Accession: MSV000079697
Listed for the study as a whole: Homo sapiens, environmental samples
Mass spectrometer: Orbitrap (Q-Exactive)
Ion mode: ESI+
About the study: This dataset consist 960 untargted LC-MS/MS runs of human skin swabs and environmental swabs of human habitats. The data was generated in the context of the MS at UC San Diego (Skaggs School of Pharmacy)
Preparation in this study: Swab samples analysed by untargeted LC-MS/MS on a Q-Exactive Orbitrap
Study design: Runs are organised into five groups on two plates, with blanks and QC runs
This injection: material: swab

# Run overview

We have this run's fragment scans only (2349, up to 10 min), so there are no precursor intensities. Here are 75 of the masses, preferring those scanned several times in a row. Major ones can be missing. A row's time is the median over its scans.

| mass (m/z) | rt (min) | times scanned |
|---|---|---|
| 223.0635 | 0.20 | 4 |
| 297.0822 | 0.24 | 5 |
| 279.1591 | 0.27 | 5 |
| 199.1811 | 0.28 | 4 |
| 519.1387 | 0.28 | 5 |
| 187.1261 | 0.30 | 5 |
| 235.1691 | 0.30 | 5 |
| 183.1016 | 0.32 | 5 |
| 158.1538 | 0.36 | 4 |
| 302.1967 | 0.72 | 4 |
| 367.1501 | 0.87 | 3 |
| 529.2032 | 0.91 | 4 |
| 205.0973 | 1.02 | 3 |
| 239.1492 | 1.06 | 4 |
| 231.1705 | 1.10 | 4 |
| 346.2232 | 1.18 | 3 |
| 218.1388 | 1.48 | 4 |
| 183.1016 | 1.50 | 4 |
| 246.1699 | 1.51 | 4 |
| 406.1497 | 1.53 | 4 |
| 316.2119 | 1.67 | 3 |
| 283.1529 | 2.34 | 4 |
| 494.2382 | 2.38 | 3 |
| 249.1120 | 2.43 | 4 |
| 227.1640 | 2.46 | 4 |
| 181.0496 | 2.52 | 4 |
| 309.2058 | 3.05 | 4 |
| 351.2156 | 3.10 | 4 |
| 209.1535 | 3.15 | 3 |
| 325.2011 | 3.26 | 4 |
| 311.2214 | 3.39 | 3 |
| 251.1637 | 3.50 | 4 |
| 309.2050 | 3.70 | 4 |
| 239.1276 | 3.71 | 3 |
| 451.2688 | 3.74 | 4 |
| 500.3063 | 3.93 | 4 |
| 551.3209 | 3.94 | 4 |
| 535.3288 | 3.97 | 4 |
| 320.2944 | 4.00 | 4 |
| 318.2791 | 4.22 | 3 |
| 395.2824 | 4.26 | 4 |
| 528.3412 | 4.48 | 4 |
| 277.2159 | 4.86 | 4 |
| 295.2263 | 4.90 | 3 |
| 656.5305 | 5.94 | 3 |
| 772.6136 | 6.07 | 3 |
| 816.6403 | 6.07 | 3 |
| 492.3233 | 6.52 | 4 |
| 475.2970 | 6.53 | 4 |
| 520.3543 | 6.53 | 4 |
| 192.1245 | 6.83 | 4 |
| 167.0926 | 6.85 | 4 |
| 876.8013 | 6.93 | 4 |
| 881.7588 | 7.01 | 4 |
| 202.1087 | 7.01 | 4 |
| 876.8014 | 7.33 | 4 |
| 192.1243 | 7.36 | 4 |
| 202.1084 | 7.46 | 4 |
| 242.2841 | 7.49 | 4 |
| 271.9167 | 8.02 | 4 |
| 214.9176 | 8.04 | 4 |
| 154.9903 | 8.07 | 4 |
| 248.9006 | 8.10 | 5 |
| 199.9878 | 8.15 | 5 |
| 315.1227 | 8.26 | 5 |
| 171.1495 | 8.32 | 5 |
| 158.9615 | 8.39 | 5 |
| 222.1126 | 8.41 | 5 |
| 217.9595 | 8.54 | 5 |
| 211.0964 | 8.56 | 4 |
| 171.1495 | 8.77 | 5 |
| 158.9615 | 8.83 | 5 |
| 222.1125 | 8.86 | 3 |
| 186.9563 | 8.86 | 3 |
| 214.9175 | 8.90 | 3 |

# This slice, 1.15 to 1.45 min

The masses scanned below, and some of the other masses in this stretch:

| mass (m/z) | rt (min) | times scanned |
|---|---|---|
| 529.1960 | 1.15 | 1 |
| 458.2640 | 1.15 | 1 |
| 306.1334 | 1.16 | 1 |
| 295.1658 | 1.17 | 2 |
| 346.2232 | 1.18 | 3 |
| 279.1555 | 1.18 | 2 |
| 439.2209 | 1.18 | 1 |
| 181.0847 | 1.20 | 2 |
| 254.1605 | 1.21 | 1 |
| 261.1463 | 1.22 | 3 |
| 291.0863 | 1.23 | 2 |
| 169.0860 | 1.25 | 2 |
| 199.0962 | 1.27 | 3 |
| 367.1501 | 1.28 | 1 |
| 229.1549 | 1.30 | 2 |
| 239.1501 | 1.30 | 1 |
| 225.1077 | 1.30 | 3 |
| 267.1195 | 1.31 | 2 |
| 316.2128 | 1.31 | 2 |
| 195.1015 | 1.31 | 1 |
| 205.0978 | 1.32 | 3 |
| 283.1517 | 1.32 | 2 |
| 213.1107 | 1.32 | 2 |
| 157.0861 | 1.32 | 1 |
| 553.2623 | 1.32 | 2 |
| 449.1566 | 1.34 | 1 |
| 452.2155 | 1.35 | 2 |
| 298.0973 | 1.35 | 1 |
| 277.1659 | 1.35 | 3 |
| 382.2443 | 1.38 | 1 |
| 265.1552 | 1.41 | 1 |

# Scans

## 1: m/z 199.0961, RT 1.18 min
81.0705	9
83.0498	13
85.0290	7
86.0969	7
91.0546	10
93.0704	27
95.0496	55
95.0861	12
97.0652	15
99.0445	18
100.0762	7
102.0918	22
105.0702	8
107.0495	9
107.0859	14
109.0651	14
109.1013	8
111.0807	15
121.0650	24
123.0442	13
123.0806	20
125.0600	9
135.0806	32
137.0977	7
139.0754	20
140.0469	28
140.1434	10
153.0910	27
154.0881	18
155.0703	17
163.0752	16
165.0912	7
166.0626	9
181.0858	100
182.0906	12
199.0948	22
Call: Likely formula C10H14O4 ([M+H]+, ion C10H15O4+).
Peaks:
- 81.0705 C6H9+
- 83.0498 C5H7O+
- 85.0290 C4H5O2+
- 91.0546 C7H7+
- 93.0704 C7H9+
- 95.0496 C6H7O+
- 95.0861 C7H11+
- 97.0652 C6H9O+
- 99.0445 C5H7O2+
- 105.0702 C8H9+ (C2H6O4 lost)
- 107.0495 C7H7O+ (C3H8O3 lost)
- 107.0859 C8H11+ (C2H4O4 lost)
- 109.0651 C7H9O+ (C3H6O3 lost)
- 109.1013 C8H13+ (C2H2O4 lost)
- 111.0807 C7H11O+ (C3H4O3 lost)
- 121.0650 C8H9O+ (C2H6O3 lost)
- 123.0442 C7H7O2+ (C3H8O2 lost)
- 123.0806 C8H11O+ (C2H4O3 lost)
- 125.0600 C7H9O2+ (C3H6O2 lost)
- 135.0806 C9H11O+ (CH2O2 + H2O lost)
- 139.0754 C8H11O2+ (C2H4O2 lost)
- 140.0469 C7H8O3+•
- 153.0910 C9H13O2+ (CH2O2 lost)
- 155.0703 C8H11O3+ (C2H4O lost)
- 163.0752 C10H11O2+ (2 H2O lost)
- 181.0858 C10H13O3+ (H2O lost)
- 199.0948 precursor

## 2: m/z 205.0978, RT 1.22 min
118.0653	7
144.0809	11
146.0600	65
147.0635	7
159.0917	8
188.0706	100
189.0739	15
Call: Putatively Tryptophan (C11H12N2O2, [M+H]+): c1[nH]c2ccccc2c1CC(N)C(=O)O The spectrum does not separate it from O=C(O)CNCc1c[nH]c2ccccc12.
Peaks:
- 118.0653 C8H8N+ (C3H5NO2 lost)
- 144.0809 C10H10N+ (CH3NO2 lost)
- 146.0600 C9H8NO+ (C2H5NO lost)
- 159.0917 C10H11N2+ (CH2O2 lost)
- 188.0706 C11H10NO2+ (NH3 lost)

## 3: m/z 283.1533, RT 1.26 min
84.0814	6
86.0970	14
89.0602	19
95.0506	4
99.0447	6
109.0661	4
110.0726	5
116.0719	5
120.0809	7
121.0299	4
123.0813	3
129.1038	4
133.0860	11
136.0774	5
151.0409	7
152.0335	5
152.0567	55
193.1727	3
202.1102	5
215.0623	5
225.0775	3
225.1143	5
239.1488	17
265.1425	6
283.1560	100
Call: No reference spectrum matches. No formula scored well. Neutral losses: H2O to 265.1425. By mass alone: 133.0860 C6H13O3+, 123.0813 C8H11O+, 120.0809 C8H10N+, 99.0447 C5H7O2+, 89.0602 C4H9O2+, 86.0970 C5H12N+, 84.0814 C5H10N+. Commonly read as 133.0860 (polyethylene glycol unit), 89.0602 (polyethylene glycol unit), 86.0970 (leucine or isoleucine immonium), though other structures fit.

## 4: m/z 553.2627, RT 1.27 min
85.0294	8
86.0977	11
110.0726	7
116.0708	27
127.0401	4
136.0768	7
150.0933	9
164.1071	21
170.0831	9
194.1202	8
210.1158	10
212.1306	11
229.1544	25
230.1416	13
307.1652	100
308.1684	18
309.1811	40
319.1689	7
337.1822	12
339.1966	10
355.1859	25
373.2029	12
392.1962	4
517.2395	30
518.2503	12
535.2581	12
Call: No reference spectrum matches. No formula scored well. By mass alone: 164.1071 C10H14NO+, 116.0708 C5H10NO2+.

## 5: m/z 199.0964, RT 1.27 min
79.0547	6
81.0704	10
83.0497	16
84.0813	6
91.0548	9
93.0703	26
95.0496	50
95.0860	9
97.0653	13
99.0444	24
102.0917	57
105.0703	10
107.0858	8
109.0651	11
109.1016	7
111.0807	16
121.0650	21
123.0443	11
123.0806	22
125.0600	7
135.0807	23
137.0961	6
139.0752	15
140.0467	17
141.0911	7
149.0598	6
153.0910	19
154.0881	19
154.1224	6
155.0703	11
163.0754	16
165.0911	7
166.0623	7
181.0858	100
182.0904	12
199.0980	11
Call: Likely formula C10H14O4 ([M+H]+, ion C10H15O4+).
Peaks:
- 79.0547 C6H7+
- 81.0704 C6H9+
- 83.0497 C5H7O+
- 91.0548 C7H7+
- 93.0703 C7H9+
- 95.0496 C6H7O+
- 95.0860 C7H11+
- 97.0653 C6H9O+
- 99.0444 C5H7O2+
- 105.0703 C8H9+ (C2H6O4 lost)
- 107.0858 C8H11+ (C2H4O4 lost)
- 109.0651 C7H9O+ (C3H6O3 lost)
- 109.1016 C8H13+ (C2H2O4 lost)
- 111.0807 C7H11O+ (C3H4O3 lost)
- 121.0650 C8H9O+ (C2H6O3 lost)
- 123.0443 C7H7O2+ (C3H8O2 lost)
- 123.0806 C8H11O+ (C2H4O3 lost)
- 125.0600 C7H9O2+ (C3H6O2 lost)
- 135.0807 C9H11O+ (CH2O2 + H2O lost)
- 137.0961 C9H13O+ (CH2O3 lost)
- 139.0752 C8H11O2+ (C2H4O2 lost)
- 140.0467 C7H8O3+•
- 141.0911 C8H13O2+ (C2H2O2 lost)
- 149.0598 C9H9O2+
- 153.0910 C9H13O2+ (CH2O2 lost)
- 155.0703 C8H11O3+ (C2H4O lost)
- 163.0754 C10H11O2+ (2 H2O lost)
- 181.0858 C10H13O3+ (H2O lost)
- 199.0980 precursor

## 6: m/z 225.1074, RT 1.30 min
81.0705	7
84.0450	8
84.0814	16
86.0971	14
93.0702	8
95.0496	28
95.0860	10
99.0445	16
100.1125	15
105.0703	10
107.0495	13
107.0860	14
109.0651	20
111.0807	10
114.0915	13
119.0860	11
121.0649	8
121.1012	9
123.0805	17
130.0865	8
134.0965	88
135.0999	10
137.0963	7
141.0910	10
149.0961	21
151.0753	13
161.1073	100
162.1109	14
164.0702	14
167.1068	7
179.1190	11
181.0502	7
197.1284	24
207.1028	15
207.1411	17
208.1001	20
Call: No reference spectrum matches. No formula scored well. By mass alone: 161.1073 C10H13N2+, 149.0961 C10H13O+, 137.0963 C9H13O+, 134.0965 C9H12N+, 123.0805 C8H11O+, 121.1012 C9H13+, 121.0649 C8H9O+, 119.0860 C9H11+, 114.0915 C6H12NO+, 111.0807 C7H11O+, 109.0651 C7H9O+, 107.0860 C8H11+, 107.0495 C7H7O+, 105.0703 C8H9+, 100.1125 C6H14N+, 95.0860 C7H11+, 95.0496 C6H7O+, 93.0702 C7H9+, 86.0971 C5H12N+, 84.0814 C5H10N+, 84.0450 C4H6NO+, 81.0705 C6H9+. Commonly read as 84.0814 (lysine or pipecolate immonium), though other structures fit.

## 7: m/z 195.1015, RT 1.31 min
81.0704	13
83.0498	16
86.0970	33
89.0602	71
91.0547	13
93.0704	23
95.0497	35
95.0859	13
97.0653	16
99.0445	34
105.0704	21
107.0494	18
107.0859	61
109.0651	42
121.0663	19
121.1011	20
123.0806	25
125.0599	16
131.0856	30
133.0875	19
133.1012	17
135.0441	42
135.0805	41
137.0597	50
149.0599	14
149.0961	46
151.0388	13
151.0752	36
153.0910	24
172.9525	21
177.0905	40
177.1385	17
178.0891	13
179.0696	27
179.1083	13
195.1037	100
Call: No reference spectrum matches. No formula scored well. Neutral losses: H2O to 177.0905, CH2O2 to 149.0961, C2H4O2 to 135.0805, CH2O2 + H2O to 131.0856. By mass alone: 135.0805 C9H11O+, 133.1012 C10H13+, 131.0856 C10H11+, 125.0599 C7H9O2+, 123.0806 C8H11O+, 121.1011 C9H13+, 109.0651 C7H9O+, 107.0859 C8H11+, 107.0494 C7H7O+, 105.0704 C8H9+, 99.0445 C5H7O2+, 97.0653 C6H9O+, 95.0859 C7H11+, 95.0497 C6H7O+, 93.0704 C7H9+, 91.0547 C7H7+, 89.0602 C4H9O2+, 86.0970 C5H12N+, 83.0498 C5H7O+, 81.0704 C6H9+. Commonly read as 91.0547 (benzyl or tropylium), 89.0602 (polyethylene glycol unit), 86.0970 (leucine or isoleucine immonium), though other structures fit.

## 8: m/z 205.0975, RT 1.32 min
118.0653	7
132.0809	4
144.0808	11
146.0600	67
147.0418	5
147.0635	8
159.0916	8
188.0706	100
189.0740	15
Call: Level 2: Tryptophan | C11H12N2O2 | [M+H]+ | c1(CC(N)C(=O)O)c[nH]c2ccccc12 The isomer O=C(O)CNCc1c[nH]c2ccccc12 fits about as well.
Peaks:
- 118.0653 C8H8N+ (C3H5NO2 lost)
- 132.0809 C9H10N+ (C2H3NO2 lost)
- 144.0808 C10H10N+ (CH3NO2 lost)
- 146.0600 C9H8NO+ (C2H5NO lost)
- 159.0916 C10H11N2+ (CH2O2 lost)
- 188.0706 C11H10NO2+ (NH3 lost)

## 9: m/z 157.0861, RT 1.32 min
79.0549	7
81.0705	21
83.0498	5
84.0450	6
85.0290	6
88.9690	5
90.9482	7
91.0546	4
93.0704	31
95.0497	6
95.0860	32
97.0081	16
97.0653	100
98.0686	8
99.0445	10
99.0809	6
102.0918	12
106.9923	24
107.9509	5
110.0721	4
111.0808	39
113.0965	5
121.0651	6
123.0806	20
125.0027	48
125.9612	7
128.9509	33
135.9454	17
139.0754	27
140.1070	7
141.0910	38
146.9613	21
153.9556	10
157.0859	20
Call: Likely formula C8H12O3 ([M+H]+, ion C8H13O3+).
Peaks:
- 79.0549 C6H7+ (C2H6O3 lost)
- 81.0705 C6H9+ (C2H4O3 lost)
- 83.0498 C5H7O+ (C3H6O2 lost)
- 85.0290 C4H5O2+ (C4H8O lost)
- 91.0546 C7H7+
- 93.0704 C7H9+ (CH2O2 + H2O lost)
- 95.0497 C6H7O+ (C2H6O2 lost)
- 95.0860 C7H11+ (CH2O3 lost)
- 97.0653 C6H9O+ (C2H4O2 lost)
- 99.0445 C5H7O2+ (C3H6O lost)
- 99.0809 C6H11O+ (C2H2O2 lost)
- 111.0808 C7H11O+ (CH2O2 lost)
- 113.0965 C7H13O+ (CO2 lost)
- 121.0651 C8H9O+ (2 H2O lost)
- 139.0754 C8H11O2+ (H2O lost)
- 157.0859 precursor

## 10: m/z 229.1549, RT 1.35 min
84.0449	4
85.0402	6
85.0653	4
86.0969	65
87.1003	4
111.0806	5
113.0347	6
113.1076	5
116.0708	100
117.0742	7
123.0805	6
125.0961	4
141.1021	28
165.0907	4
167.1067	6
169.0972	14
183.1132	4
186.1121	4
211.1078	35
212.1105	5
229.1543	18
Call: Likely formula C11H20N2O3 ([M+H]+, ion C11H21N2O3+).
Peaks:
- 84.0449 C4H6NO+
- 85.0402 C3H5N2O+
- 85.0653 C5H9O+
- 86.0969 C5H12N+
- 111.0806 C7H11O+
- 113.0347 C4H5N2O2+
- 113.1076 C6H13N2+
- 116.0708 C5H10NO2+
- 123.0805 C8H11O+
- 125.0961 C8H13O+
- 141.1021 C7H13N2O+ (C4H8O2 lost)
- 165.0907 C10H13O2+
- 167.1067 C10H15O2+ (CH6N2O lost)
- 169.0972 C8H13N2O2+ (C3H8O lost)
- 183.1132 C9H15N2O2+ (C2H6O lost)
- 186.1121 C9H16NO3+ (C2H5N lost)
- 229.1543 precursor

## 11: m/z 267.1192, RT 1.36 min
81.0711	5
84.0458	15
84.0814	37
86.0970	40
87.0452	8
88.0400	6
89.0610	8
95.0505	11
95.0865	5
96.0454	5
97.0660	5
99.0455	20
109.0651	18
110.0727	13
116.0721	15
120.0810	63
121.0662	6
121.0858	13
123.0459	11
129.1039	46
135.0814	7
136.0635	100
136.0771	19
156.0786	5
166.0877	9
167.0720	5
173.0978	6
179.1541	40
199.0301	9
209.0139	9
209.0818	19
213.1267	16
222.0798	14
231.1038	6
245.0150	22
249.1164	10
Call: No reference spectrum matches. No formula scored well. By mass alone: 109.0651 C7H9O+, 88.0400 C3H6NO2+.

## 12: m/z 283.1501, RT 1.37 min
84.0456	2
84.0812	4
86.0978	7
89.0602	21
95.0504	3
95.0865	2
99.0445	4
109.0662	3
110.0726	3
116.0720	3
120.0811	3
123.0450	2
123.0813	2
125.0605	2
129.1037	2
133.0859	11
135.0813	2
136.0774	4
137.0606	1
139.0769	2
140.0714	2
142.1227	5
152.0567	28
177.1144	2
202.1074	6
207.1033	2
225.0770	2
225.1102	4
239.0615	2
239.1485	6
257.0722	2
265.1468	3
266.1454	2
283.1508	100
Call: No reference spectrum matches. No formula scored well. By mass alone: 140.0714 C7H10NO2+, 135.0813 C9H11O+, 133.0859 C6H13O3+, 125.0605 C7H9O2+, 123.0813 C8H11O+, 99.0445 C5H7O2+, 89.0602 C4H9O2+, 84.0812 C5H10N+. Commonly read as 133.0859 (polyethylene glycol unit), 89.0602 (polyethylene glycol unit), 84.0812 (lysine or pipecolate immonium), though other structures fit.

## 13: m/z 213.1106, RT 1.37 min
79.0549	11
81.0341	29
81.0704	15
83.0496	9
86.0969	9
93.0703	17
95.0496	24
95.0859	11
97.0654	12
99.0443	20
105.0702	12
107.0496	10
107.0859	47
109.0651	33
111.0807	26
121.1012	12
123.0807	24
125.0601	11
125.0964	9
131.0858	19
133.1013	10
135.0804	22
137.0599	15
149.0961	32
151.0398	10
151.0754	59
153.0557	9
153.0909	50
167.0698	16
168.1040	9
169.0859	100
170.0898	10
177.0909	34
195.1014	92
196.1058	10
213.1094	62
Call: Best ion formula, uncertain: C9H18NaO4+. The call may need more than this one scan.
Peaks:
- 79.0549 C6H7+
- 81.0341 C5H5O+
- 81.0704 C6H9+
- 83.0496 C5H7O+
- 93.0703 C7H9+
- 95.0496 C6H7O+
- 95.0859 C7H11+
- 97.0654 C6H9O+
- 99.0443 C5H7O2+
- 105.0702 C8H9+
- 107.0496 C7H7O+
- 107.0859 C8H11+
- 109.0651 C7H9O+
- 111.0807 C7H11O+
- 121.1012 C9H13+
- 123.0807 C8H11O+
- 125.0601 C7H9O2+
- 125.0964 C8H13O+
- 135.0804 C9H11O+
- 153.0909 C9H13O2+
- 213.1094 precursor

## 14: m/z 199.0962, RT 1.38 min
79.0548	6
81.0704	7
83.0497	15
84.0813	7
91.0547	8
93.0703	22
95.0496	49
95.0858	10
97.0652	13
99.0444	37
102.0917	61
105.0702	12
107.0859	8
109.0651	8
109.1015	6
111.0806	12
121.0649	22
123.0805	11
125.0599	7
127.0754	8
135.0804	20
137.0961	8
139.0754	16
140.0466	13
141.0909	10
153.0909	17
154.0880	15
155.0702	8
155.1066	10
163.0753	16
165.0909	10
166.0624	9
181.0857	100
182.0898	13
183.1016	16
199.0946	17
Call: Likely formula C10H14O4 ([M+H]+, ion C10H15O4+).
Peaks:
- 79.0548 C6H7+
- 81.0704 C6H9+
- 83.0497 C5H7O+
- 91.0547 C7H7+
- 93.0703 C7H9+
- 95.0496 C6H7O+
- 95.0858 C7H11+
- 97.0652 C6H9O+
- 99.0444 C5H7O2+
- 105.0702 C8H9+ (C2H6O4 lost)
- 107.0859 C8H11+ (C2H4O4 lost)
- 109.0651 C7H9O+ (C3H6O3 lost)
- 109.1015 C8H13+ (C2H2O4 lost)
- 111.0806 C7H11O+ (C3H4O3 lost)
- 121.0649 C8H9O+ (C2H6O3 lost)
- 123.0805 C8H11O+ (C2H4O3 lost)
- 125.0599 C7H9O2+ (C3H6O2 lost)
- 127.0754 C7H11O2+ (C3H4O2 lost)
- 135.0804 C9H11O+ (CH2O2 + H2O lost)
- 137.0961 C9H13O+ (CH2O3 lost)
- 139.0754 C8H11O2+ (C2H4O2 lost)
- 140.0466 C7H8O3+•
- 141.0909 C8H13O2+ (C2H2O2 lost)
- 153.0909 C9H13O2+ (CH2O2 lost)
- 155.0702 C8H11O3+ (C2H4O lost)
- 155.1066 C9H15O2+ (CO2 lost)
- 163.0753 C10H11O2+ (2 H2O lost)
- 181.0857 C10H13O3+ (H2O lost)
- 199.0946 precursor

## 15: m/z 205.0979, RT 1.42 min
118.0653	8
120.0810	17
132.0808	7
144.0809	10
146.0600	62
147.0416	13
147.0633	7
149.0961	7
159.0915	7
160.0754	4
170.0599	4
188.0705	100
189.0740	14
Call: Tentative: Tryptophan (C11H12N2O2, [M+H]+), NC(Cc1c[nH]c2ccccc12)C(=O)O, or a close isomer. The spectrum does not separate it from O=C(O)CNCc1c[nH]c2ccccc12.
Peaks:
- 118.0653 C8H8N+ (C3H5NO2 lost)
- 132.0808 C9H10N+ (C2H3NO2 lost)
- 144.0809 C10H10N+ (CH3NO2 lost)
- 146.0600 C9H8NO+ (C2H5NO lost)
- 159.0915 C10H11N2+ (CH2O2 lost)
- 160.0754 C10H10NO+ (CH3NO lost)
- 170.0599 C11H8NO+ (H2O + NH3 lost)
- 188.0705 C11H10NO2+ (NH3 lost)

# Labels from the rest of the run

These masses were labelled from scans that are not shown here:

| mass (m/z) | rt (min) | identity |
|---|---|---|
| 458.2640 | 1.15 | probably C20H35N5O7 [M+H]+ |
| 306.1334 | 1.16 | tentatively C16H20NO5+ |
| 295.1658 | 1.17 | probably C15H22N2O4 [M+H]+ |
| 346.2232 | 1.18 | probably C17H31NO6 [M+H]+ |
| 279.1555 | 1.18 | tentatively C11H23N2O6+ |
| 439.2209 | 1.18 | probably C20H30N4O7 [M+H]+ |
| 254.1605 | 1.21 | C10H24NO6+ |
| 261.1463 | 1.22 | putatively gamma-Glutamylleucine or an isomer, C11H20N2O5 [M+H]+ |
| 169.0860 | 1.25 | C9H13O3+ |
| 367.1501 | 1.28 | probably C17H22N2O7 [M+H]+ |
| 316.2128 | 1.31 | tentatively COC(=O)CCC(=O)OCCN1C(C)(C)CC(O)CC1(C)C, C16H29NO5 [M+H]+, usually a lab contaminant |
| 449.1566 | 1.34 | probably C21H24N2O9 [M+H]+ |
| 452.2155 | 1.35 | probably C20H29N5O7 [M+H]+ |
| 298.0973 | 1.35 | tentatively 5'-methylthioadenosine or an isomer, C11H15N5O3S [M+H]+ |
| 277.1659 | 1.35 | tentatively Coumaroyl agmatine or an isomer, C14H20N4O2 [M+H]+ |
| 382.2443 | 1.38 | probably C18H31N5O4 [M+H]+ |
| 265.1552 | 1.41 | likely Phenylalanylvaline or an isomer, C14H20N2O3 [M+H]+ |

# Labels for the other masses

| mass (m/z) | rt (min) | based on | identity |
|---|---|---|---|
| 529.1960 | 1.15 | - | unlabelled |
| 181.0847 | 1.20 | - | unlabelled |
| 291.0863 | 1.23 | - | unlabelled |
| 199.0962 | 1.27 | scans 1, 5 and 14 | probably C10H14O4 [M+H]+ |
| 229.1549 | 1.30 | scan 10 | probably C11H20N2O3 [M+H]+ |
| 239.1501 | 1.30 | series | probably an ethoxylated polymer, in a series with steps of C2H4O |
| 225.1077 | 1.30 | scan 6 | unlabelled |
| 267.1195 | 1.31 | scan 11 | unlabelled |
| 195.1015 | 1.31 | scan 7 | unlabelled |
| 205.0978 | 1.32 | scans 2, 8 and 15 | putatively Tryptophan or an isomer, C11H12N2O2 [M+H]+ |
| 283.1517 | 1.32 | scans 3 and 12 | unlabelled |
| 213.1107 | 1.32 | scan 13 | tentatively C9H18NaO4+ |
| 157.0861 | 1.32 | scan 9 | probably C8H12O3 [M+H]+ |
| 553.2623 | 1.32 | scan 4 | unlabelled |